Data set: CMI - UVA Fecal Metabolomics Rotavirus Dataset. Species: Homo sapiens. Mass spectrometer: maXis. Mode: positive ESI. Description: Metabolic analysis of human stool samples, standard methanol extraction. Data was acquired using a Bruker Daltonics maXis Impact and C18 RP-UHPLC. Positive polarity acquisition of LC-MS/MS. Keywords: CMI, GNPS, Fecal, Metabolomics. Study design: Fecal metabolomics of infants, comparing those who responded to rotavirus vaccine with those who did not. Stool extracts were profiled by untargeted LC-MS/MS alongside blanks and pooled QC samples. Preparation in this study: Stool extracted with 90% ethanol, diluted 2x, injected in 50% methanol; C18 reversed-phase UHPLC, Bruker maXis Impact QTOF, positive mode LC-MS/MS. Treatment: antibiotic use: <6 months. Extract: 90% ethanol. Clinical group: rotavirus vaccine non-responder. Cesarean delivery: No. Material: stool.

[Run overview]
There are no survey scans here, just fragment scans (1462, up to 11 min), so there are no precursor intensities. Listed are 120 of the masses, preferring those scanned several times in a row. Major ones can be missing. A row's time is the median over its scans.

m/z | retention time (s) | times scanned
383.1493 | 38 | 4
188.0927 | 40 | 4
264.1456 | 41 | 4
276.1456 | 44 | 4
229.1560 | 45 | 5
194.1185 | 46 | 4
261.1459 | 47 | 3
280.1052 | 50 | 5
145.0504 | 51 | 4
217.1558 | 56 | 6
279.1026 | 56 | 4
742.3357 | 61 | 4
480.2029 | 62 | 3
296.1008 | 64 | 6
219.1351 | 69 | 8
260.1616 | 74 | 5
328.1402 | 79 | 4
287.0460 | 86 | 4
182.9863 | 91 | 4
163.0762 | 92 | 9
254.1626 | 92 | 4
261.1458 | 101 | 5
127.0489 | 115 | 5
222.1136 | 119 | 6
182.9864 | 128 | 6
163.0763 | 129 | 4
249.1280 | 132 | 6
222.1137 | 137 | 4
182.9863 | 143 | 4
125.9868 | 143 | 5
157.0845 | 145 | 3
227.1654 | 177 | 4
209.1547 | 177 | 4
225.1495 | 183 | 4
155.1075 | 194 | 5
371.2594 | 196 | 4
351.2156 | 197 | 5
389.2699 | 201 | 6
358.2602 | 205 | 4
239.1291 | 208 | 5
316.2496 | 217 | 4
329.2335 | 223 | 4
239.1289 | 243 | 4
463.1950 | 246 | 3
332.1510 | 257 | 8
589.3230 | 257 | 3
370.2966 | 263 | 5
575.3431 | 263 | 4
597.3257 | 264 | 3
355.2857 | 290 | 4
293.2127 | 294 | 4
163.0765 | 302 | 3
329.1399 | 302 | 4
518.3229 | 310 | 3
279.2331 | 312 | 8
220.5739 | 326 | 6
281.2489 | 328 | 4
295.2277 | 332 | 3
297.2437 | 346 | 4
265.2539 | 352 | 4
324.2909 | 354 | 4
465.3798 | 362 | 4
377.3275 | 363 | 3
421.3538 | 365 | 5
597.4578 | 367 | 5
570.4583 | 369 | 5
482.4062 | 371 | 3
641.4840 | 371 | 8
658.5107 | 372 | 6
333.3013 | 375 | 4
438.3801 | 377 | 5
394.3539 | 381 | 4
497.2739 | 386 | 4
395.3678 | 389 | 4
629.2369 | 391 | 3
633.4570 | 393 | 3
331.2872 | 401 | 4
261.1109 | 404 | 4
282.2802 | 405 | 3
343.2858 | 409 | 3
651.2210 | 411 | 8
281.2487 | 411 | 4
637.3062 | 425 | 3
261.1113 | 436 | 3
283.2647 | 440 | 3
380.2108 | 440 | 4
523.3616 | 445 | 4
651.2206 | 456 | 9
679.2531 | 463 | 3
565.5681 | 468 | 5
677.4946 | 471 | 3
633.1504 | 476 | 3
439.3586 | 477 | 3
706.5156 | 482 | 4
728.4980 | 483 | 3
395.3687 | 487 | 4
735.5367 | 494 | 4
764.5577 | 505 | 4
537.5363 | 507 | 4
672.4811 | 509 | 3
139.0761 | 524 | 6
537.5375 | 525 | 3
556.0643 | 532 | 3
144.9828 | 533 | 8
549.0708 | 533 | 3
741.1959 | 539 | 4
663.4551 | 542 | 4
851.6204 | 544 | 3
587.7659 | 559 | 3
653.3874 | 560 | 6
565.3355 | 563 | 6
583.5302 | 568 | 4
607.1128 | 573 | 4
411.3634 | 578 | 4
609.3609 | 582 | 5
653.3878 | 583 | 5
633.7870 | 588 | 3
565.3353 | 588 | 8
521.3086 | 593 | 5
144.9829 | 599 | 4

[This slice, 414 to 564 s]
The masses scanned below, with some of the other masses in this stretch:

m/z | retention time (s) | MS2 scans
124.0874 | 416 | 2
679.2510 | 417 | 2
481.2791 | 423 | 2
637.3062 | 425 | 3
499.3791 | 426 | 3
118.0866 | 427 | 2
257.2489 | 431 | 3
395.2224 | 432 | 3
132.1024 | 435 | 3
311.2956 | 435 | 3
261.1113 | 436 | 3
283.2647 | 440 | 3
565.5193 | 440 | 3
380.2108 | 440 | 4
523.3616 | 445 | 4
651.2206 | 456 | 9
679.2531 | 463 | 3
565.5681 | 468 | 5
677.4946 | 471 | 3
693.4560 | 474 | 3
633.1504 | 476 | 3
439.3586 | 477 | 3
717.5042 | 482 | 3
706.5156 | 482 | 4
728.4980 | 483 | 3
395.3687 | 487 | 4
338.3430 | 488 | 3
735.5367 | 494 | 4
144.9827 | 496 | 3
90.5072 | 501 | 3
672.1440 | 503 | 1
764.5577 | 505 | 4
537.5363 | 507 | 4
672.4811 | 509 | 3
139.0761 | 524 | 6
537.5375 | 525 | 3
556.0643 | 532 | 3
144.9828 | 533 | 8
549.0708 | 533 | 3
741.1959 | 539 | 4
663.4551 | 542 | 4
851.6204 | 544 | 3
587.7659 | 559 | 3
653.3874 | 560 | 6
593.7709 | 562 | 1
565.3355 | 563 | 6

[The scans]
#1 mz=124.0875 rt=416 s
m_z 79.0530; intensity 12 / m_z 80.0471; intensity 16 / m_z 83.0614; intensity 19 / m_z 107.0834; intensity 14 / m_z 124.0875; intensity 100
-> The ion is C6H10N3+. This scan alone may not settle the call.

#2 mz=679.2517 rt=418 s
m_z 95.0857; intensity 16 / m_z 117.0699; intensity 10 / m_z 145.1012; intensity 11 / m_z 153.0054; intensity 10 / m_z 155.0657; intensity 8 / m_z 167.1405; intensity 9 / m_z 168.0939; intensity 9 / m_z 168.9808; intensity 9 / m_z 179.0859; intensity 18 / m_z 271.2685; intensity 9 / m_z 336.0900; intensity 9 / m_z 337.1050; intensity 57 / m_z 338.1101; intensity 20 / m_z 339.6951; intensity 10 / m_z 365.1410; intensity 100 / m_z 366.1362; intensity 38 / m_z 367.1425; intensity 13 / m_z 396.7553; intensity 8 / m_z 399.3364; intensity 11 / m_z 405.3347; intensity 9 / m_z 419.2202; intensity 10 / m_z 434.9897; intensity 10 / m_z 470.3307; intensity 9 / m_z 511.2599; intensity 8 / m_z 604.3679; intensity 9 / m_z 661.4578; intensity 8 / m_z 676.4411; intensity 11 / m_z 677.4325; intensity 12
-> Fragments with one fitting formula: 145.1012 C11H13+, 117.0699 C9H9+, 95.0857 C7H11+. No formula scored well. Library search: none.

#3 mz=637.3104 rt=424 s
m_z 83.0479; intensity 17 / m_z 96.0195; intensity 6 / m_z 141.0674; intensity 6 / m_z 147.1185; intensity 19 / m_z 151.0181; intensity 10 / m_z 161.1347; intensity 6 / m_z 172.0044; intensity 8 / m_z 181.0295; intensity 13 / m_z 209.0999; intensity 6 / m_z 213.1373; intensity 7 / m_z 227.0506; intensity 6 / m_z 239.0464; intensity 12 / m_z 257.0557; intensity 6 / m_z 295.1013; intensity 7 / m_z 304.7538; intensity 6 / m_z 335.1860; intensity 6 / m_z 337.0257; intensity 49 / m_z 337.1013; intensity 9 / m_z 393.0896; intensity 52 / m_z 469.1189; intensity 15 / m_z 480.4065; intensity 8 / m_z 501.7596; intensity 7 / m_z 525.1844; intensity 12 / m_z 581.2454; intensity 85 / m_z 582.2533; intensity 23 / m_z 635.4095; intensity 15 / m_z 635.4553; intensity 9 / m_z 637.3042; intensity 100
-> Ion formula probably C33H51O8P2+. This scan alone may not settle the call. Confidence 0.69.
Peak assignments:
- 637.3042 precursor
- 582.2533 C29H44O8P2+•
- 581.2454 C29H43O8P2+
- 469.1189 C21H27O8P2+
- 335.1860 C19H27O5+
- 141.0674 C4H14O3P+
Possible structures for C33H50O8P2 [M+H]+ (probability):
- 0.30 CC(C)(C)c1ccc(OP2(=O)OCC3(CO2)COP(=O)(Oc2ccc(C(C)(C)C)cc2C(C)(C)C)OC3)c(C(C)(C)C)c1
- 0.70 something else

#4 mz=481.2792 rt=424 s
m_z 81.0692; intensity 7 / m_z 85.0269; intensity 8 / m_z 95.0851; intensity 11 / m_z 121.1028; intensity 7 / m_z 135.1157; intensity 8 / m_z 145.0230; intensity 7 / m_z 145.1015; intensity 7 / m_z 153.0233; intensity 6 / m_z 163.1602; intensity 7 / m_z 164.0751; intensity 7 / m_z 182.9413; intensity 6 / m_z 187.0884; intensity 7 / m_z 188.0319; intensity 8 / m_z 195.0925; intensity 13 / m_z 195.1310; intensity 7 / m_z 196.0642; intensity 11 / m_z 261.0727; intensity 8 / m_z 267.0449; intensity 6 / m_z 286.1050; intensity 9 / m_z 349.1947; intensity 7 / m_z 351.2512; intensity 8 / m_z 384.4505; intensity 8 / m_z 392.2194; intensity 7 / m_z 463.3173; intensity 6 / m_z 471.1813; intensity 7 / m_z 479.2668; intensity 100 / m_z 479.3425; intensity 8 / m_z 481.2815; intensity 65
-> Fragments with one fitting formula: 145.1015 C11H13+. No formula scored well. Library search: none.

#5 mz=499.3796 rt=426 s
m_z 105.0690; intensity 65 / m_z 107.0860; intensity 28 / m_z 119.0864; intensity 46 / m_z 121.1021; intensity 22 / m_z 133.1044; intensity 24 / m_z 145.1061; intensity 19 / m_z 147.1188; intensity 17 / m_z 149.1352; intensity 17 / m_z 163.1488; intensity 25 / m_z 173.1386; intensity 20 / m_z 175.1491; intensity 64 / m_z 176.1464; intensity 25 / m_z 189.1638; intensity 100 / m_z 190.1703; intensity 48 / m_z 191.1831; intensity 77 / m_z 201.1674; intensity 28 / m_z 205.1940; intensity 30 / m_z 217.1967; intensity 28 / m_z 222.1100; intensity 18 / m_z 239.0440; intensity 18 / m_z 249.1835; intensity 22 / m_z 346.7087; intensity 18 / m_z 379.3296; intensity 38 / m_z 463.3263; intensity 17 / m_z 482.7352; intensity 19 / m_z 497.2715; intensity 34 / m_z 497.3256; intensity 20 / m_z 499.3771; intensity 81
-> The ion is C32H51O4+.

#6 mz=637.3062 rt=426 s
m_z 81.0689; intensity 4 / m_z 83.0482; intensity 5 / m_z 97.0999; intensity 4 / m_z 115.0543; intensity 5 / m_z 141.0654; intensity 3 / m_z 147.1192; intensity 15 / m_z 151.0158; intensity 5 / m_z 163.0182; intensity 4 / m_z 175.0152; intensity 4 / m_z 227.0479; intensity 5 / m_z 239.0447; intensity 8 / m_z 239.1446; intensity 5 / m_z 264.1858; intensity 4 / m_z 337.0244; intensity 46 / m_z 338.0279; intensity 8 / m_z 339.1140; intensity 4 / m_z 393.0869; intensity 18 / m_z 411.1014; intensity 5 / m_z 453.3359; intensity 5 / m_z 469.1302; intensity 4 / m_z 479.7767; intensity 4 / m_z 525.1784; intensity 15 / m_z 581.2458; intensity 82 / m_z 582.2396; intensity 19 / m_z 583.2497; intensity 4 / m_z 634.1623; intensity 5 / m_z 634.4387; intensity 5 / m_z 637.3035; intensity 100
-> Ion formula probably C33H51O8P2+. Confidence 0.58.
Peak assignments:
- 637.3035 precursor
- 581.2458 C29H43O8P2+
- 453.3359 C30H45O3+
- 393.0869 C15H23O8P2+
- 339.1140 C13H25O6P2+
- 337.0244 C11H15O8P2+
- 239.1446 C17H19O+
- 239.0447 C4H17O7P2+
- 227.0479 C10H12O4P+
- 175.0152 C6H8O4P+
- 151.0158 C4H8O4P+
- 115.0543 C9H7+
Possible structures for C33H50O8P2 [M+H]+ (probability):
- 0.47 CC(C)(C)c1ccc(OP2(=O)OCC3(CO2)COP(=O)(Oc2ccc(C(C)(C)C)cc2C(C)(C)C)OC3)c(C(C)(C)C)c1
- 0.53 something else

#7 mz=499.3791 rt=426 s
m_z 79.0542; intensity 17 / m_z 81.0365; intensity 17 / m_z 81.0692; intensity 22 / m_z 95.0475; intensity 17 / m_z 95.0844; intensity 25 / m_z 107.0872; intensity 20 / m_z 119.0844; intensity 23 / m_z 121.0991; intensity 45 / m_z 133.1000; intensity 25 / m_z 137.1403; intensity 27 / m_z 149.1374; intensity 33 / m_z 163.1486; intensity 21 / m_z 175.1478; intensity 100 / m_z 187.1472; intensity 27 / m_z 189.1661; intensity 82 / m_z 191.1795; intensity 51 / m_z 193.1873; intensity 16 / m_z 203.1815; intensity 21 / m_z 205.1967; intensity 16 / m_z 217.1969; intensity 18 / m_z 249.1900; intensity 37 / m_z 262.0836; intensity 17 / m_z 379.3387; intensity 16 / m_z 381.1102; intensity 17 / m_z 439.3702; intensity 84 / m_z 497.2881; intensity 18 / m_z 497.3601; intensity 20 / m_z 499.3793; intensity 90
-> Ion formula probably C32H51O4+. Much of the strong signal is not assigned to this ion.

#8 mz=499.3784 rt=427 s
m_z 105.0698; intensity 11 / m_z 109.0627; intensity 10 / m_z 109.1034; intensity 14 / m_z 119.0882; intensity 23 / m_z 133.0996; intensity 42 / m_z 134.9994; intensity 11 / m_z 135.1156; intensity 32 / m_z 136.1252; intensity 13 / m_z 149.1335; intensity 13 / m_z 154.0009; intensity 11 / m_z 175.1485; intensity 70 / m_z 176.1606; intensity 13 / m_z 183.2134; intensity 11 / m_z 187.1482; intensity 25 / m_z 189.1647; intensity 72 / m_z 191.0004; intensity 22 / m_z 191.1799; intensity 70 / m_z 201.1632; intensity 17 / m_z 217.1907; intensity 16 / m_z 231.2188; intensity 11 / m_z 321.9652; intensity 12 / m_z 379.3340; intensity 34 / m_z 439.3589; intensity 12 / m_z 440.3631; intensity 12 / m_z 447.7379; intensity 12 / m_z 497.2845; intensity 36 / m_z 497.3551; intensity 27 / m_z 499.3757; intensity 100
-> Fragments with one fitting formula: 149.1335 C11H17+, 105.0698 C8H9+. No formula scored well. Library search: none.

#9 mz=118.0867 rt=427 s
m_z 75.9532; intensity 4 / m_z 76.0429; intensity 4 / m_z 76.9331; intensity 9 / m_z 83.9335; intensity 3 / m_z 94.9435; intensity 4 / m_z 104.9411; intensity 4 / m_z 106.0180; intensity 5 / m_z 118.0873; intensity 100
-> Ion formula probably C5H12NO2+.

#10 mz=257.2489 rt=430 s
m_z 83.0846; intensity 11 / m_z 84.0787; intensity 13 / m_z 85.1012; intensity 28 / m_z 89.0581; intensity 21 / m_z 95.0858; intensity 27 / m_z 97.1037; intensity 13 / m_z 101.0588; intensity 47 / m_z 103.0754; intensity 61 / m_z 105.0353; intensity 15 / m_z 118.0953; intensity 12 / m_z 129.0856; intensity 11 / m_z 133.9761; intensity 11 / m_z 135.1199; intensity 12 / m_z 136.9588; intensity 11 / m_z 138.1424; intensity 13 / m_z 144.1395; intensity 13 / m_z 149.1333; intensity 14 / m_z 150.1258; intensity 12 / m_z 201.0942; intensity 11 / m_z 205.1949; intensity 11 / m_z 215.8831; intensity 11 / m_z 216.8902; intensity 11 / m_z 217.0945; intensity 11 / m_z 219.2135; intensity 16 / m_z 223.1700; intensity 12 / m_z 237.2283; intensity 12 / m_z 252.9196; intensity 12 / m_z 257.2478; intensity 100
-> The ion is C16H33O2+. Much of the strong signal is not assigned to this ion.

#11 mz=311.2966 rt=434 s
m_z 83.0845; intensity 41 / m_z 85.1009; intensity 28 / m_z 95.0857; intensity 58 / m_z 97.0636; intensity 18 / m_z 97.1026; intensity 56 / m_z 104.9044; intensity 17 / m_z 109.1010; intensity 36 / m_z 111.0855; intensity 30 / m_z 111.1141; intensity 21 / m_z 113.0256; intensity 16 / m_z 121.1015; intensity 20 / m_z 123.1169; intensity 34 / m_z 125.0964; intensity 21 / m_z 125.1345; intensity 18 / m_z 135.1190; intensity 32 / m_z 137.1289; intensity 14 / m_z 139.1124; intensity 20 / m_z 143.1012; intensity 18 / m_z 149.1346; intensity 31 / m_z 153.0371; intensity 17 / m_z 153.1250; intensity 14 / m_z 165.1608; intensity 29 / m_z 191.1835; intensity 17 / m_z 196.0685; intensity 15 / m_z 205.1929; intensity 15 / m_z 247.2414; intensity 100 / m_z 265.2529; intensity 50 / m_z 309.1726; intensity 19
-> The ion is C20H39O2+.

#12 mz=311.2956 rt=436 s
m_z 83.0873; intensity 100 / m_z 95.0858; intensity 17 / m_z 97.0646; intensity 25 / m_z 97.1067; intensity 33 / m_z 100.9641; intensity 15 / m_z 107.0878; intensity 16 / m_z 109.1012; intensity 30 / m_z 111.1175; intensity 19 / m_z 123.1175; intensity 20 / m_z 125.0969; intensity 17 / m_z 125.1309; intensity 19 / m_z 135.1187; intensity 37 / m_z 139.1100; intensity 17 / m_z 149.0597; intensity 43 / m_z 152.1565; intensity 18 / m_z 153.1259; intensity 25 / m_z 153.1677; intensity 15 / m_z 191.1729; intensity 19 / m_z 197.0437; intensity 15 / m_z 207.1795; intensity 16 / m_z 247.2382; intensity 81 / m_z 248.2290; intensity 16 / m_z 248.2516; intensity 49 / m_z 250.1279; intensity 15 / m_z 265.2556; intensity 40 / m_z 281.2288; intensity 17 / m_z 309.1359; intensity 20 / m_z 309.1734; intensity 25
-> The ion is C20H39O2+. Much of the strong signal is not assigned to this ion.

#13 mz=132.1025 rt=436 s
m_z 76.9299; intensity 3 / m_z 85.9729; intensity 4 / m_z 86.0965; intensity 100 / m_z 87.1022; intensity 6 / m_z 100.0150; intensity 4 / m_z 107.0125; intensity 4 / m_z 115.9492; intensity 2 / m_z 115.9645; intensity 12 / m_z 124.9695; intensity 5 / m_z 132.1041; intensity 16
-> Tentatively Leucine, CC(C)CC(N)C(=O)O or a related isomer (C6H13NO2, [M+H]+). Confidence 0.51.
Peak assignments:
- 86.0965 C5H12N+

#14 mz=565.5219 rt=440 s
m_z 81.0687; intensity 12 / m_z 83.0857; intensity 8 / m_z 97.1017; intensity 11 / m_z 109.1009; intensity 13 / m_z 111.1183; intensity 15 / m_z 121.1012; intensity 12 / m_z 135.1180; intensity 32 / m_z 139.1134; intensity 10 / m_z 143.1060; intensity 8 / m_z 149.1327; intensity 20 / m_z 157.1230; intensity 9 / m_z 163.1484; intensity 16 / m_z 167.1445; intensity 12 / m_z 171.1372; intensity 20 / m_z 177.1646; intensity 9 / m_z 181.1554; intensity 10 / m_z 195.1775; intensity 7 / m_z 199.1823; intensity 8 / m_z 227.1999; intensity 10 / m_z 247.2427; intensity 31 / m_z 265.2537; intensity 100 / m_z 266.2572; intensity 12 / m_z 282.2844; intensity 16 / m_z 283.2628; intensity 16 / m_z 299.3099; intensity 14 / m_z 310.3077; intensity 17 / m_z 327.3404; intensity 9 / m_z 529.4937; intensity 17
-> The ion is C36H69O4+. Confidence 0.98. Class: Fatty Acyls. This scan alone may not settle the call.
Peak assignments:
- 283.2628 C18H35O2+
- 265.2537 C18H33O+
- 247.2427 C18H31+
- 177.1646 C13H21+
- 167.1445 C11H19O+
- 163.1484 C12H19+
- 157.1230 C9H17O2+
- 149.1327 C11H17+
- 135.1180 C10H15+
- 121.1012 C9H13+
- 109.1009 C8H13+
- 97.1017 C7H13+
- 83.0857 C6H11+

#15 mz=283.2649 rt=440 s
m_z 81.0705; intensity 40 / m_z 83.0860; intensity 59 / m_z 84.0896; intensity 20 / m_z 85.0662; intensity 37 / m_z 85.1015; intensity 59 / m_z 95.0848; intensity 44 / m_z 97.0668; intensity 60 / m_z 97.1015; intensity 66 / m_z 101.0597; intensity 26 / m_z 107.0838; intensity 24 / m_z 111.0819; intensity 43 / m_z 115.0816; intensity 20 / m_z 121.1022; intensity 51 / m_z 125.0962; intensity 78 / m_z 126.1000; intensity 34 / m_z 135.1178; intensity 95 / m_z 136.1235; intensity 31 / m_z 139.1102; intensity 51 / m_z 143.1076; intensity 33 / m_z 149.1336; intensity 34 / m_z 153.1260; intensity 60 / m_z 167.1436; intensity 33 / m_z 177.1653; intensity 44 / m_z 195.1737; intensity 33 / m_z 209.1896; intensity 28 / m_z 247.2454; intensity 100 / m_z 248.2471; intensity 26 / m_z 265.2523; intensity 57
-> The ion is C18H35O2+.

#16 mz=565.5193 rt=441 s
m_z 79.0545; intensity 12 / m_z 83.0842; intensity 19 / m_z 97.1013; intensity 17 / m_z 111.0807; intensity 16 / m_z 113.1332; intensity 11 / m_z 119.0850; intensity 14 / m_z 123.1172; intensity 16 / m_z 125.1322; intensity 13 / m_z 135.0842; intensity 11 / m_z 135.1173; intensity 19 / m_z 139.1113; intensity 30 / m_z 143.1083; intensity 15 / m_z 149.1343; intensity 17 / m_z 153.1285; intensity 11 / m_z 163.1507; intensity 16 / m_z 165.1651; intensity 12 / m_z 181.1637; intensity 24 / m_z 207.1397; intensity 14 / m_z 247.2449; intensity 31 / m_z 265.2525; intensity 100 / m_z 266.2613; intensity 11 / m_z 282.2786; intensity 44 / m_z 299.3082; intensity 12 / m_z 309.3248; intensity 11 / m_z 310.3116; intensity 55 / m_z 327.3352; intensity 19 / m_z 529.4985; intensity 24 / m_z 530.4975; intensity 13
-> The ion is C36H69O4+. This scan alone may not settle the call.

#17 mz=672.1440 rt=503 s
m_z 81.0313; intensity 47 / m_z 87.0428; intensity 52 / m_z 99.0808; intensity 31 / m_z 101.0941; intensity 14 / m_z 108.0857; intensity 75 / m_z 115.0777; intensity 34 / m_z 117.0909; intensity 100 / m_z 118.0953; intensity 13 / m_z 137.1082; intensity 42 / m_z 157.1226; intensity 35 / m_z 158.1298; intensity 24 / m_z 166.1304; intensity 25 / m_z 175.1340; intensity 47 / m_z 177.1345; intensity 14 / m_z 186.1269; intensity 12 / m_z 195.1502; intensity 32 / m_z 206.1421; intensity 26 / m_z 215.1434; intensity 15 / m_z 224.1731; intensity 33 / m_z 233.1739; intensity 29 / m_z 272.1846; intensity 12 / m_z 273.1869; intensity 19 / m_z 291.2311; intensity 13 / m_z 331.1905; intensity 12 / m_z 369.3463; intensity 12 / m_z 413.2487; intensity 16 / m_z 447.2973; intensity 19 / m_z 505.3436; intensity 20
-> Fragments with one fitting formula: 157.1226 C9H17O2+, 137.1082 C8H13N2+, 117.0909 C6H13O2+, 99.0808 C6H11O+. No formula scored well. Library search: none.

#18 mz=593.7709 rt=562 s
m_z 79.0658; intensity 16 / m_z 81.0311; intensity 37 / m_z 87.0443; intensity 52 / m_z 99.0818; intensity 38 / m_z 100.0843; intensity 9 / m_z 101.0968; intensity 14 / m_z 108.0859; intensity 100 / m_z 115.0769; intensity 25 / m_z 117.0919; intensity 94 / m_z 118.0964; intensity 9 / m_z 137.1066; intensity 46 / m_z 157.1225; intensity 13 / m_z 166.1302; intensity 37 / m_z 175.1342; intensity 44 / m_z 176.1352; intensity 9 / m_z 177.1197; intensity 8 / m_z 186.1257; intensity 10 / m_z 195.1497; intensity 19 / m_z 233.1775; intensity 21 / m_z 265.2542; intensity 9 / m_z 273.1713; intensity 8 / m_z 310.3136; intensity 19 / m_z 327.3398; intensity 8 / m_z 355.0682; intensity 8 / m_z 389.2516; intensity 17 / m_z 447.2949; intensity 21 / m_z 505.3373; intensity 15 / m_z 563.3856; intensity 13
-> Fragments with one fitting formula: 157.1225 C9H17O2+, 117.0919 C6H13O2+, 101.0968 C6H13O+, 87.0443 C4H7O2+. No formula scored well. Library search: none.

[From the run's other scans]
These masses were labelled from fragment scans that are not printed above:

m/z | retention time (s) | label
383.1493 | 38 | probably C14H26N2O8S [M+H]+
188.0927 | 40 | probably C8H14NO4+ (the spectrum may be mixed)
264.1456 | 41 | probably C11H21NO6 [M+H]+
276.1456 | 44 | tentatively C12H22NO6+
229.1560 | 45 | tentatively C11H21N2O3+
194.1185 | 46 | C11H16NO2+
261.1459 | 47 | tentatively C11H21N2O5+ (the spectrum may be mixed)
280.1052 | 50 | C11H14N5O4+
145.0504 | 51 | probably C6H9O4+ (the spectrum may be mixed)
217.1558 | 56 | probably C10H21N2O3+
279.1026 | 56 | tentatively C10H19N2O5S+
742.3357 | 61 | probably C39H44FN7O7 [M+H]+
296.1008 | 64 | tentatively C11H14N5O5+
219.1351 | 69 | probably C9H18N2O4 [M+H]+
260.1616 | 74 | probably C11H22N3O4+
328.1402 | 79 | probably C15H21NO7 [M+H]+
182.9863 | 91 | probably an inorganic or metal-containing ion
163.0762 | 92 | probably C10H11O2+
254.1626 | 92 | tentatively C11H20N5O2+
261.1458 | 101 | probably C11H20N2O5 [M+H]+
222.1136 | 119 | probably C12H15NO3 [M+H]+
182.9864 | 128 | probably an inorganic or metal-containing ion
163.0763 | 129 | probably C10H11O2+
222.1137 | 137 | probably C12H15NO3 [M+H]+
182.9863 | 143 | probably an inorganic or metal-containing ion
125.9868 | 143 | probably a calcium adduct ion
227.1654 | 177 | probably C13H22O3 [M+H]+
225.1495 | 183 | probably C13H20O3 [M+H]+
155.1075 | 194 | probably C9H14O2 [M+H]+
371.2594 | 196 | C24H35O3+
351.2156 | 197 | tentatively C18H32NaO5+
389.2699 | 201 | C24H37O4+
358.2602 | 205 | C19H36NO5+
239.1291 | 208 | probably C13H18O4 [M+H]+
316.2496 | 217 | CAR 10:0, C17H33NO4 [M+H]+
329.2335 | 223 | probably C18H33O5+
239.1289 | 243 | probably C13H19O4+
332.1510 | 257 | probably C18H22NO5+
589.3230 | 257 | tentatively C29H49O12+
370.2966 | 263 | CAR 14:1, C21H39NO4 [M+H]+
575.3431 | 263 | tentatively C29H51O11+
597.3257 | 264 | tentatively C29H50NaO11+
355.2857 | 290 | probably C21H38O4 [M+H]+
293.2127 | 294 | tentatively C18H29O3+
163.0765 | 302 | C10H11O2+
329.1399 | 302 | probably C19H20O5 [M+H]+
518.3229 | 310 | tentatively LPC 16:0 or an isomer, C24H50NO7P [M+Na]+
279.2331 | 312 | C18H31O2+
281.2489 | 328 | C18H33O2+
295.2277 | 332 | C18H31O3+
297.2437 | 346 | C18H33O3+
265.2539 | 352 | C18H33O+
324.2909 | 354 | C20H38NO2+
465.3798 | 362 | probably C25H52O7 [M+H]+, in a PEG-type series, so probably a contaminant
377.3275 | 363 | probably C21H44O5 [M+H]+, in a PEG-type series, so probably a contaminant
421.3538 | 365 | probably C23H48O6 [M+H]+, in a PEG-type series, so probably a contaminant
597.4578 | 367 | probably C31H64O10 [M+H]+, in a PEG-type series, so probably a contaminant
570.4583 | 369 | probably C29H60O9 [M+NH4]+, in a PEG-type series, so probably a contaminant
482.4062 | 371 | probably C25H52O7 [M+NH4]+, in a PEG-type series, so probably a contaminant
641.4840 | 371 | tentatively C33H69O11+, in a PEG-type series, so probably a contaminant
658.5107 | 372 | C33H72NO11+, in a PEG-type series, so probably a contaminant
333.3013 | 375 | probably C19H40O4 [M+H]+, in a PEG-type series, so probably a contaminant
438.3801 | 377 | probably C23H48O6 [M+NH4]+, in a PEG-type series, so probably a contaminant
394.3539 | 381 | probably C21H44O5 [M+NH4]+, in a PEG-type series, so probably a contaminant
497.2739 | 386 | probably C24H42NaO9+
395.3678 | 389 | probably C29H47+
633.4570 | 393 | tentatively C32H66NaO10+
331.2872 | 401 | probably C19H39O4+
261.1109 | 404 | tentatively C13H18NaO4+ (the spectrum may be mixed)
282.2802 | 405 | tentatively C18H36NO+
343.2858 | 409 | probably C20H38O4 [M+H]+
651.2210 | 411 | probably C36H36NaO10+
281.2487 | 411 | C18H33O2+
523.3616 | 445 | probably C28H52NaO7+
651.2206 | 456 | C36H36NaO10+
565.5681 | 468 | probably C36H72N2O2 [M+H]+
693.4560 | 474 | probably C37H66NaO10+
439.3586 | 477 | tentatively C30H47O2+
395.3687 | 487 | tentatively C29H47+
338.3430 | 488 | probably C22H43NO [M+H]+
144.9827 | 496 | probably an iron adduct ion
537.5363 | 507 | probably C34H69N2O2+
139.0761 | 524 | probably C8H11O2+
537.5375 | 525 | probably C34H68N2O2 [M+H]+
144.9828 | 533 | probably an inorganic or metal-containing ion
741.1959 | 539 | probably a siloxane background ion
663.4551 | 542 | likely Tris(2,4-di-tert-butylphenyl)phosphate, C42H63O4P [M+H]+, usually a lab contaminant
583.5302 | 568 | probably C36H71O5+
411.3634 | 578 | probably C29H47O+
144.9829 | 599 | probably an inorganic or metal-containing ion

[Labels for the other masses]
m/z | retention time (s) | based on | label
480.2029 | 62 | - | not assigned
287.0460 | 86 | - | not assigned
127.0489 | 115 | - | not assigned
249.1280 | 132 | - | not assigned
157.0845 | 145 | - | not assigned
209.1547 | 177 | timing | probably [M+H-H2O]+ of the molecule that gives 227.1654 (C13H22O3)
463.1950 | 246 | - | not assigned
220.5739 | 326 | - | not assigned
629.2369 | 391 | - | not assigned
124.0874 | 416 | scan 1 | probably C6H10N3+
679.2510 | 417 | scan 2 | not assigned
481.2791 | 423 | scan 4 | not assigned
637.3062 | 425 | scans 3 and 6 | tentatively C33H51O8P2+
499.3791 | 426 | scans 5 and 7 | probably C32H51O4+
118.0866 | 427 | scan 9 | tentatively C5H12NO2+
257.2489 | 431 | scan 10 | probably C16H33O2+ (the spectrum may be mixed)
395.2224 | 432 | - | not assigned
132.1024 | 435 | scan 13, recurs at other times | tentatively Leucine or an isomer, C6H13NO2 [M+H]+ (perhaps background, or a peak's tail)
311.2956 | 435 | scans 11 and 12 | probably C20H39O2+
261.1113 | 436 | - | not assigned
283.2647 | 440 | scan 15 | probably C18H35O2+
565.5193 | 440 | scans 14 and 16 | probably C36H69O4+
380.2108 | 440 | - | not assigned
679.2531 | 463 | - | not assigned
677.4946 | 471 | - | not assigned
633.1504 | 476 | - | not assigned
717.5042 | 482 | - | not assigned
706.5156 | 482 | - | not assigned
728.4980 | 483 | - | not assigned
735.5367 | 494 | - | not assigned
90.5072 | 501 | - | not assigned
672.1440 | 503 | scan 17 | not assigned
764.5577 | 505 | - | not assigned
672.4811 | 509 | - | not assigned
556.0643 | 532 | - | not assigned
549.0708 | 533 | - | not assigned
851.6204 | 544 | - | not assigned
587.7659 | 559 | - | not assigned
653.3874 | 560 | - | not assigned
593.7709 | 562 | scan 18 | not assigned
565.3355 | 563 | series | likely a PEG-type polymer or detergent, in a series with steps of C2H4O
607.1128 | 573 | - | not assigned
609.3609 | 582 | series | likely a PEG-type polymer or detergent, in a series with steps of C2H4O
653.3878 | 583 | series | likely a PEG-type polymer or detergent, in a series with steps of C2H4O
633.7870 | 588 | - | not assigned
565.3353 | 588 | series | likely a PEG-type polymer or detergent, in a series with steps of C2H4O
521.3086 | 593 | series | likely a PEG-type polymer or detergent, in a series with steps of C2H4O

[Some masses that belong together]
- At 177 s, 2 masses probably come from one molecule, C13H22O3: 227.1654 [M+H]+ and 209.1547 [M+H-H2O]+.